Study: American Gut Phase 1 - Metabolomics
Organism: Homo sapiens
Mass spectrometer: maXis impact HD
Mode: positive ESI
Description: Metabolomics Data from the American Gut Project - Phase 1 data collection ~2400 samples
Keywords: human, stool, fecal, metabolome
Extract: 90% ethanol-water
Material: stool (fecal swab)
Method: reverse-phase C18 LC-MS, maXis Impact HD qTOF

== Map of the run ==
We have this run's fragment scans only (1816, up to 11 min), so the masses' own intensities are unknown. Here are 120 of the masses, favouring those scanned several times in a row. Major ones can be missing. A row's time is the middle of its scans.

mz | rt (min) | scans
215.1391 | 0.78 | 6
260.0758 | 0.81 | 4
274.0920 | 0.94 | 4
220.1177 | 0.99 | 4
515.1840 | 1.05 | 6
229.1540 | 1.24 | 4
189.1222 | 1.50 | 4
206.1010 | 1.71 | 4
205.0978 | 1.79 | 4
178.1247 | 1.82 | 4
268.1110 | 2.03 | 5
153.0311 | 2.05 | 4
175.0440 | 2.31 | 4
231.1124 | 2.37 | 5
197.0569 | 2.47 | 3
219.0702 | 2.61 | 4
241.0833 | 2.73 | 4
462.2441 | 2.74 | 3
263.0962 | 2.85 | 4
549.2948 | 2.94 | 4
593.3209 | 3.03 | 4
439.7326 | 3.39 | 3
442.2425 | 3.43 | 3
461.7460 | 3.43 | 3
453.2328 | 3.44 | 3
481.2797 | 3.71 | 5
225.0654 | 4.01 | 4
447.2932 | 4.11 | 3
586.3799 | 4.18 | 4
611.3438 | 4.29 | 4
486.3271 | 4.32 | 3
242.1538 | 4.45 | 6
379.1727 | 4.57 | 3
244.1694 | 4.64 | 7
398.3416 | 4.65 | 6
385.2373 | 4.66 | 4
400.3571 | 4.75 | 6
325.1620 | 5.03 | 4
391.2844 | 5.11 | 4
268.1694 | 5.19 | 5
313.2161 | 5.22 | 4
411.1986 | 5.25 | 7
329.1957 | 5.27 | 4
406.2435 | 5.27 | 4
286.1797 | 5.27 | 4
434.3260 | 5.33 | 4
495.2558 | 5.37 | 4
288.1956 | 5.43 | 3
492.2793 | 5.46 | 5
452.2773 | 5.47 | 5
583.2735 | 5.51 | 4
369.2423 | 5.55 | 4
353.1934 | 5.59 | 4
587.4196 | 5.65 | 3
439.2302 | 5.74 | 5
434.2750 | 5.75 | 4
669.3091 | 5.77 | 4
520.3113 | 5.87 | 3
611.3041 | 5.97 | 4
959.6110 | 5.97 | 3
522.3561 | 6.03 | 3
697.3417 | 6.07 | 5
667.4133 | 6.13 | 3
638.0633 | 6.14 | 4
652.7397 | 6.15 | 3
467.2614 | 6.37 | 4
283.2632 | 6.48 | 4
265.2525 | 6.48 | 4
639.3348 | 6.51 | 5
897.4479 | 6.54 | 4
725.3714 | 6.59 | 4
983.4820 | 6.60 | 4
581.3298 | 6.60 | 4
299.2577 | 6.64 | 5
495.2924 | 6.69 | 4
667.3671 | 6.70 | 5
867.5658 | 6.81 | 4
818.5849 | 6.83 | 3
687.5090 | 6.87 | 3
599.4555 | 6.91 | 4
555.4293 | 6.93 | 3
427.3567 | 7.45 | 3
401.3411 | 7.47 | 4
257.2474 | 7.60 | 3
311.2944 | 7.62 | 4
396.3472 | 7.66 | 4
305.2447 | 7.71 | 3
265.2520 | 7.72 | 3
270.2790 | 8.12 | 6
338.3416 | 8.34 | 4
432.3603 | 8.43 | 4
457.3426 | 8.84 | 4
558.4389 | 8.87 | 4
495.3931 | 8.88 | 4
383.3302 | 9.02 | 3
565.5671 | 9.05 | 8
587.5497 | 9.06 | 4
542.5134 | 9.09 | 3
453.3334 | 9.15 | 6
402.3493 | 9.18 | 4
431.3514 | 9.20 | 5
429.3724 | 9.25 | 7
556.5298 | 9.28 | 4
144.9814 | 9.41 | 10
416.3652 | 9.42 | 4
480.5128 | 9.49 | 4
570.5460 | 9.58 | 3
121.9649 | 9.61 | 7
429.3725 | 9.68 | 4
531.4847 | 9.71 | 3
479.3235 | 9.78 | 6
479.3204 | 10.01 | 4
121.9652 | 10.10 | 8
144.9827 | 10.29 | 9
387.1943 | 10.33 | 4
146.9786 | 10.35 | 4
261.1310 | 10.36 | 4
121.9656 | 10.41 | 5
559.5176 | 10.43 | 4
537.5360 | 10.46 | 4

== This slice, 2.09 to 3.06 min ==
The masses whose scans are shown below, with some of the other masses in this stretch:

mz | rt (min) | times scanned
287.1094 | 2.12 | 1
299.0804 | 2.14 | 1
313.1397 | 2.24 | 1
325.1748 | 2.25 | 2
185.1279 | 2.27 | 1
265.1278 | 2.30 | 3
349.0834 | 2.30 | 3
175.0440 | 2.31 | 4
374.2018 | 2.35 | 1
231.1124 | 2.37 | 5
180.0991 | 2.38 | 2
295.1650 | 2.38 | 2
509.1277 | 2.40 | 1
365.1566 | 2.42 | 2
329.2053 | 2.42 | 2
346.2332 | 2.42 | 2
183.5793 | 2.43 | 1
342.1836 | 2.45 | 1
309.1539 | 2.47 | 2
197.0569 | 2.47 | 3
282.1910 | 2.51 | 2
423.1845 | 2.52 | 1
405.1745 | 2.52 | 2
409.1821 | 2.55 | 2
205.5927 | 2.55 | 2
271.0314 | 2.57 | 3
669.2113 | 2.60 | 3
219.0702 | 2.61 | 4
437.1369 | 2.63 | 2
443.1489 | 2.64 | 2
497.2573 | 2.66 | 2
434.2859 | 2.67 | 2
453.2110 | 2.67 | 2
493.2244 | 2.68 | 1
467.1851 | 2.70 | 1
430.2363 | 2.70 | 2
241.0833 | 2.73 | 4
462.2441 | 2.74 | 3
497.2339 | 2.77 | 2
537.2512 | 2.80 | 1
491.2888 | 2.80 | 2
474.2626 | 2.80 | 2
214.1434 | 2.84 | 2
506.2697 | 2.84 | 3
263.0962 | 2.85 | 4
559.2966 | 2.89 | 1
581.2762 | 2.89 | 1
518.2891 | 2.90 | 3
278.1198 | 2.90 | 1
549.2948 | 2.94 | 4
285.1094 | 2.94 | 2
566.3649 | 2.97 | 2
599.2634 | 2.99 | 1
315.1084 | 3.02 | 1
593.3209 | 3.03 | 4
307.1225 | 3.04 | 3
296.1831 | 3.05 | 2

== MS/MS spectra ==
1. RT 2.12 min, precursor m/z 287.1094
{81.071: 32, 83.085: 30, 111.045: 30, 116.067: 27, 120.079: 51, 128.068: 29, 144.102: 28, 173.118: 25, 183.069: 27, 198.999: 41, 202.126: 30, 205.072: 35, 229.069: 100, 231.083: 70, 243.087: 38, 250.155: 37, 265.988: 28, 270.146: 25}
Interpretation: Small ions: 144.102 C7H14NO2+, 83.085 C6H11+, 81.071 C6H9+. No formula scored well. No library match.

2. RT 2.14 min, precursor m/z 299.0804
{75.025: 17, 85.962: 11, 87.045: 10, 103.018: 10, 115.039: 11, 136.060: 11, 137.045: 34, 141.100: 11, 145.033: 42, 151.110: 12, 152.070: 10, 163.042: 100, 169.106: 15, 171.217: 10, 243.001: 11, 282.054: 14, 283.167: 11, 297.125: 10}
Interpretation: Tentatively 5'-Methylthioinosine, CSCC1OC(n2cnc3c(=O)[nH]cnc32)C(O)C1O (C11H14N4O4S, [M+H]+). Class: 5'-deoxyribonucleosides.
Peak assignments: 282.054: C11H12N3O4S+; 163.042: C6H11O3S+; 152.070: C8H10NO2+; 151.110: C8H13N3+•; 137.045: C5H5N4O+; 136.060: C4H10NO4+; 115.039: C5H7O3+; 87.045: C4H7O2+; 75.025: C3H7S+
Structure candidates for C11H14N4O4S [M+H]+, most likely first: 5'-Methylthioinosine, CSCC1OC(n2cnc3c(=O)[nH]cnc32)C(O)C1O (60%); CSC1OC(Cn2cnc3c(=O)[nH]cnc32)C(O)C1O (7%); none of these (33%)

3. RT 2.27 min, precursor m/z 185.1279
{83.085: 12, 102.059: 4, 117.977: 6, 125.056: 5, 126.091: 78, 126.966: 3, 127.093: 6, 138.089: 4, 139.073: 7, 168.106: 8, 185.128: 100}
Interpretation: C9H17N2O2+; most likely C9H16N2O2 as [M+H]+. No structure assigned. A better scan would help confirm this.
Peak assignments: 185.128: C9H17N2O2+ precursor; 126.091: C7H12NO+; 83.085: C6H11+

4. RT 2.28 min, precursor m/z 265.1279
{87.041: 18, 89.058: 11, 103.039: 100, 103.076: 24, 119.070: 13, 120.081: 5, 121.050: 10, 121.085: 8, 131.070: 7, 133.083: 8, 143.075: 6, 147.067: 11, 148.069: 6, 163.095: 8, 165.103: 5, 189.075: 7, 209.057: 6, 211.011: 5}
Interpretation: Losses from the precursor: C6H10O4 to 119.070. Small ions: 131.070 C6H11O3+, 121.085 C5H13O3+, 119.070 C5H11O3+, 103.039 C4H7O3+. Candidate ion formulas, none certain: C11H21O7+, score 0.45. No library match.

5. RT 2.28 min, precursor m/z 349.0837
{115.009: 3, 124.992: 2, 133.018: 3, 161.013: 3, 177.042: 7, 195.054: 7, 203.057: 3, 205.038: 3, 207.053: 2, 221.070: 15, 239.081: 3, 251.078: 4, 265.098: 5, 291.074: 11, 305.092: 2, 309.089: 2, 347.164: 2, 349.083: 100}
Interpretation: Reads as metal adduct ion.

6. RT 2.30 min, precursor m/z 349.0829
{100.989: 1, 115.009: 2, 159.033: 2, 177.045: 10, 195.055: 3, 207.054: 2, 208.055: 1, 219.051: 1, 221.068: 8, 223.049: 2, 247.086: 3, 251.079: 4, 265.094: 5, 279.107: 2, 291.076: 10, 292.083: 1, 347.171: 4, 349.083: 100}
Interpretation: Reads as metal adduct ion.

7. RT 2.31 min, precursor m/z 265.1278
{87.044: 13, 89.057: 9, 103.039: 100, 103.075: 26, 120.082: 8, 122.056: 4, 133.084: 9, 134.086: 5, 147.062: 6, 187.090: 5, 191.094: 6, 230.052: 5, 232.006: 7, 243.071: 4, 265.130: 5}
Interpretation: Losses from the precursor: C6H10O5 to 103.075. Small ions: 103.039 C4H7O3+, 87.044 C4H7O2+. Candidate ion formulas, none certain: C11H21O7+, score 0.21. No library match.

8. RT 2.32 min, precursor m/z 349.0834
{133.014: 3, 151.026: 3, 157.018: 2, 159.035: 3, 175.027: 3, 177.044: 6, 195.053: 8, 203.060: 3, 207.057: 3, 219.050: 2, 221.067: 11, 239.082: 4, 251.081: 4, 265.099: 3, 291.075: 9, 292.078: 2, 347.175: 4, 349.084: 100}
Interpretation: Reads as metal adduct ion.

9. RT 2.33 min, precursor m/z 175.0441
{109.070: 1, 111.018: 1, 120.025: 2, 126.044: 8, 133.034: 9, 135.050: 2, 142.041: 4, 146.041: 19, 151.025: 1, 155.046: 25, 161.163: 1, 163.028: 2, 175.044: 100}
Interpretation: Losses from the precursor: C2H2O to 133.034. No formula scored well. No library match.

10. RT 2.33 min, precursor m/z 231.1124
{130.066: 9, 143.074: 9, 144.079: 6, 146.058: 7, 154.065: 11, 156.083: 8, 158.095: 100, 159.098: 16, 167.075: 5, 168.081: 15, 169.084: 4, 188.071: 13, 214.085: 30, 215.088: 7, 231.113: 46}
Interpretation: [M+H]+ of C13H14N2O2, probably Tetrahydroharman-3-carboxylic acid, CC1NC(C(=O)O)Cc2c1[nH]c1ccccc21. Class: Harmala alkaloids. A better scan would help confirm this.
Peak assignments: 231.113: C13H15N2O2+ precursor; 214.085: C13H12NO2+; 188.071: C11H10NO2+; 158.095: C11H12N+; 154.065: C11H8N+
Structure candidates for C13H14N2O2 [M+H]+, most likely first: Tetrahydroharman-3-carboxylic acid, CC1NC(C(=O)O)Cc2c1[nH]c1ccccc21 (80%); none of these (20%)

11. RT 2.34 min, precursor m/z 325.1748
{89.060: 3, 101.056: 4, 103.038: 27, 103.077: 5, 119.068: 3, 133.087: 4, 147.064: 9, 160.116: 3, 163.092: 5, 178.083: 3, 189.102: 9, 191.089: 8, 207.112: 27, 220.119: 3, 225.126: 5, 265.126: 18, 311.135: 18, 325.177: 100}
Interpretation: Ion formula probably C16H25N2O5+. A better scan would help confirm this.
Peak assignments: 325.177: C16H25N2O5+ precursor; 220.119: C12H16N2O2+•; 207.112: C11H15N2O2+; 189.102: C11H13N2O+; 147.064: C6H11O4+; 103.038: C4H7O3+; 89.060: C4H9O2+

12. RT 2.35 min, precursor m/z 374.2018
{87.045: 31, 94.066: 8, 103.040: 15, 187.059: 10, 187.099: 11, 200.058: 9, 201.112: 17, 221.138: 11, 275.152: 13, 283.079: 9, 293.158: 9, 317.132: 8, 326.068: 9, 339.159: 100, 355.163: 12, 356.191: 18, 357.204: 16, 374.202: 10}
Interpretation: Losses from the precursor: H2O to 356.191. No formula scored well. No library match.

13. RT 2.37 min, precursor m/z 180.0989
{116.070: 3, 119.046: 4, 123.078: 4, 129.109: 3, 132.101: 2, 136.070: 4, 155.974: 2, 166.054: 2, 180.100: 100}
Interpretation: C8H15NNaO2+; most likely C8H15NO2 as [M+Na]+. No structure assigned.
Peak assignments: 180.100: C8H15NNaO2+ precursor; 132.101: C6H14NO2+; 123.078: C6H12NaO+; 119.046: C6H8NaO+; 116.070: C5H10NO2+
Structure candidates for C8H15NO2 [M+Na]+, most likely first: Oxanamide, CCCC1OC1(CC)C(N)=O (44%); none of these (56%)

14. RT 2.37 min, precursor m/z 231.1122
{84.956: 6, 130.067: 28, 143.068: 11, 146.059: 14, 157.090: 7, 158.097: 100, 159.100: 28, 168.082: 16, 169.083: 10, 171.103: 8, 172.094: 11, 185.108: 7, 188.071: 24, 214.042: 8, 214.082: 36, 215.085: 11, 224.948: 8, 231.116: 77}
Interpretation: Small ions: 158.097 C11H12N+. No formula scored well. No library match.

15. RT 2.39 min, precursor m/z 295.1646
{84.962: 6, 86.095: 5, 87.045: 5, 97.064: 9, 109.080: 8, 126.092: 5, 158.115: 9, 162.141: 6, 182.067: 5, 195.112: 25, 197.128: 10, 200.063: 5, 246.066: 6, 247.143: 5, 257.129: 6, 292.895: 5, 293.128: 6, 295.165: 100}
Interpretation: Ion formula probably C15H23N2O4+.

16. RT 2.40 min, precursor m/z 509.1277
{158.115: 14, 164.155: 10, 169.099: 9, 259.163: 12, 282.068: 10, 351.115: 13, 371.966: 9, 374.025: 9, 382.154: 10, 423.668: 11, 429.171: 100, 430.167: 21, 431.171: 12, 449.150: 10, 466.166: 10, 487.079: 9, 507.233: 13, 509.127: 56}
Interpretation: Ion formula probably C22H30NaO8S2+. A better scan would help confirm this.
Peak assignments: 509.127: C22H30NaO8S2+ precursor; 429.171: C22H30NaO5S+; 382.154: C21H27NaO3S+•

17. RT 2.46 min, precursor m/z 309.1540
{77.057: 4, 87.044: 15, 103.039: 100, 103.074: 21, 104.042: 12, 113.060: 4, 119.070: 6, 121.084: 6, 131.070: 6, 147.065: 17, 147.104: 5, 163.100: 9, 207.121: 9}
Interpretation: Ion formula probably C13H25O8+.
Peak assignments: 207.121: C9H19O5+; 147.065: C6H11O4+; 131.070: C6H11O3+; 119.070: C5H11O3+; 113.060: C6H9O2+; 103.074: C5H11O2+; 103.039: C4H7O3+; 87.044: C4H7O2+

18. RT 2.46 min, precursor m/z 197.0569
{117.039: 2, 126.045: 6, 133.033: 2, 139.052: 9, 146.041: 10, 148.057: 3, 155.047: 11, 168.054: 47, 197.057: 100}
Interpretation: Ion formula probably C11H10NaO2+. Another ion of the same compound would help confirm this.
Peak assignments: 168.054: C10H9NaO+•; 155.047: C9H8NaO+

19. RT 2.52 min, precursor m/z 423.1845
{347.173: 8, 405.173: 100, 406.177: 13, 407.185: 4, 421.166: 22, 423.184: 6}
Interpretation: Losses from the precursor: H2O to 405.173. Candidate ion formulas, none certain: C23H24FN4O3+, score 0.12. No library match.

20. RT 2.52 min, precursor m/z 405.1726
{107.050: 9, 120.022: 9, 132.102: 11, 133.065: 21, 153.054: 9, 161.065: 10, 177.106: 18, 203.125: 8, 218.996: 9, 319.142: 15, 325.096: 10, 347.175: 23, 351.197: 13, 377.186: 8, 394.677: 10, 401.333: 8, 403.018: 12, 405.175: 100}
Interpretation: Small ions: 132.102 C6H14NO2+. No formula scored well. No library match.

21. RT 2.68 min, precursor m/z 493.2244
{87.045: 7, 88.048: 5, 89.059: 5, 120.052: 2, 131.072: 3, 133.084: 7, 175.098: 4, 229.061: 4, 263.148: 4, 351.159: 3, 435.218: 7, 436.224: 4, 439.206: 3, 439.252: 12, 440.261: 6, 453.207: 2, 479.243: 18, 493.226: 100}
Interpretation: Small ions: 89.059 C4H9O2+, 87.045 C4H7O2+. No formula scored well. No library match.

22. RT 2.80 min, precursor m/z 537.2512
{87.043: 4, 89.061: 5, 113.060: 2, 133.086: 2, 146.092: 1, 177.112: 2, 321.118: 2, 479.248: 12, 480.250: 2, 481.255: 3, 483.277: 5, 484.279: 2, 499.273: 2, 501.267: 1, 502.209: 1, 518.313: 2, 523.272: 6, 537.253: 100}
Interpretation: Small ions: 113.060 C6H9O2+. No formula scored well. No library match.

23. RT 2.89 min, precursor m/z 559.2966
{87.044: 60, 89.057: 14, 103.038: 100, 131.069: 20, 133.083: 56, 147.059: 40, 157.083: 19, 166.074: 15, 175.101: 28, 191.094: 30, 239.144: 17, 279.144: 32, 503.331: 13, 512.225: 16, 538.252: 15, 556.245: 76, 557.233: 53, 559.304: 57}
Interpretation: Small ions: 103.038 C4H7O3+, 87.044 C4H7O2+. No formula scored well. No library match.

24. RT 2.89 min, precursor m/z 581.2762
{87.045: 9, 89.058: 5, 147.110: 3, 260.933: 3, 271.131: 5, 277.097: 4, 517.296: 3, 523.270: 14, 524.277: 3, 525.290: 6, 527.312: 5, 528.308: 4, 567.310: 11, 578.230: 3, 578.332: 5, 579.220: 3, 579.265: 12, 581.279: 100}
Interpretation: Small ions: 87.045 C4H7O2+. No formula scored well. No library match.

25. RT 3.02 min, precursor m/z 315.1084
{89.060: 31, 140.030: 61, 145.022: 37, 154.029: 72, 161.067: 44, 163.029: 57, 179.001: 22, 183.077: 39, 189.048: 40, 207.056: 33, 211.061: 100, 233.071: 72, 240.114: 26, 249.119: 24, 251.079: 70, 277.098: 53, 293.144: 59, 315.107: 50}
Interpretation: Small ions: 89.060 C4H9O2+. No formula scored well. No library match.

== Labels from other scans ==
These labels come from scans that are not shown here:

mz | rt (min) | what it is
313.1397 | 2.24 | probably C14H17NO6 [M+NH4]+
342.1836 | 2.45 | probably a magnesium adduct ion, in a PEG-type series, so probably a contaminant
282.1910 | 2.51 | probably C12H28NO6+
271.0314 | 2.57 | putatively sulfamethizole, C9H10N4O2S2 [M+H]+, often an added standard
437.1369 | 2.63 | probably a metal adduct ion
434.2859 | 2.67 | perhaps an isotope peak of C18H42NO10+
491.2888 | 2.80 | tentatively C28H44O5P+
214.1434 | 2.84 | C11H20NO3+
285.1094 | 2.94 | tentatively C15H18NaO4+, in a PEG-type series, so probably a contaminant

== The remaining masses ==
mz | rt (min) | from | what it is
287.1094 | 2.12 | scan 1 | unassigned
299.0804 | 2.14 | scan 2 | tentatively 5'-Methylthioinosine, C11H14N4O4S [M+H]+
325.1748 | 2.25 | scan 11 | tentatively C16H25N2O5+
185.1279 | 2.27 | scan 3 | probably C9H16N2O2 [M+H]+
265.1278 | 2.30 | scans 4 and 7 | unassigned
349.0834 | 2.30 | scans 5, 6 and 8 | probably a metal adduct ion
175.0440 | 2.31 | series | likely an ethoxylated polymer, in a series with steps of C2H4O
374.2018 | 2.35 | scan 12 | unassigned
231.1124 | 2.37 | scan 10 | likely Tetrahydroharman-3-carboxylic acid, C13H14N2O2 [M+H]+
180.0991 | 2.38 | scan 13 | probably C8H15NO2 [M+Na]+
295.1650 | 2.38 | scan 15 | tentatively C15H23N2O4+
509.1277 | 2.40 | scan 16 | tentatively C22H30NaO8S2+
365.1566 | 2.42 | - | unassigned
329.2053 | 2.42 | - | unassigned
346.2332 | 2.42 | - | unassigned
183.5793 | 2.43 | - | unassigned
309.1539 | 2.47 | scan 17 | tentatively C13H25O8+
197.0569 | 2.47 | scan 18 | tentatively C11H10NaO2+, in a PEG-type series, so probably a contaminant
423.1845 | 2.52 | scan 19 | unassigned
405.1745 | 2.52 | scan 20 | unassigned
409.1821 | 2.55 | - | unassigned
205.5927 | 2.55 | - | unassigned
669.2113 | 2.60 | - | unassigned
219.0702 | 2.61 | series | likely an ethoxylated polymer, in a series with steps of C2H4O
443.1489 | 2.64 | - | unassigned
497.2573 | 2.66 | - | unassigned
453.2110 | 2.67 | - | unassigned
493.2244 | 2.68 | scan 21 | unassigned
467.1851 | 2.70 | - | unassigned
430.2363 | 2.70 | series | likely an ethoxylated polymer, in a series with steps of C2H4O
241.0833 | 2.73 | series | likely an ethoxylated polymer, in a series with steps of C2H4O
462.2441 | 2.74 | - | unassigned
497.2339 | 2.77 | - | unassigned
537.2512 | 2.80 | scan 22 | unassigned
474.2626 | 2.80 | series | likely an ethoxylated polymer, in a series with steps of C2H4O
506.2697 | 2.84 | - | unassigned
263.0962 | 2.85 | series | likely an ethoxylated polymer, in a series with steps of C2H4O
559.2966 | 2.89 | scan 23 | unassigned
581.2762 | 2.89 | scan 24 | unassigned
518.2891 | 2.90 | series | likely an ethoxylated polymer, in a series with steps of C2H4O
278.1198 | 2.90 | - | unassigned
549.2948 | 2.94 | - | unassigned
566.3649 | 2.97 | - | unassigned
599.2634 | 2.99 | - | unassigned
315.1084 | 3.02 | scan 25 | unassigned
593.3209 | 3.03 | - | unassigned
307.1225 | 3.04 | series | likely an ethoxylated polymer, in a series with steps of C2H4O
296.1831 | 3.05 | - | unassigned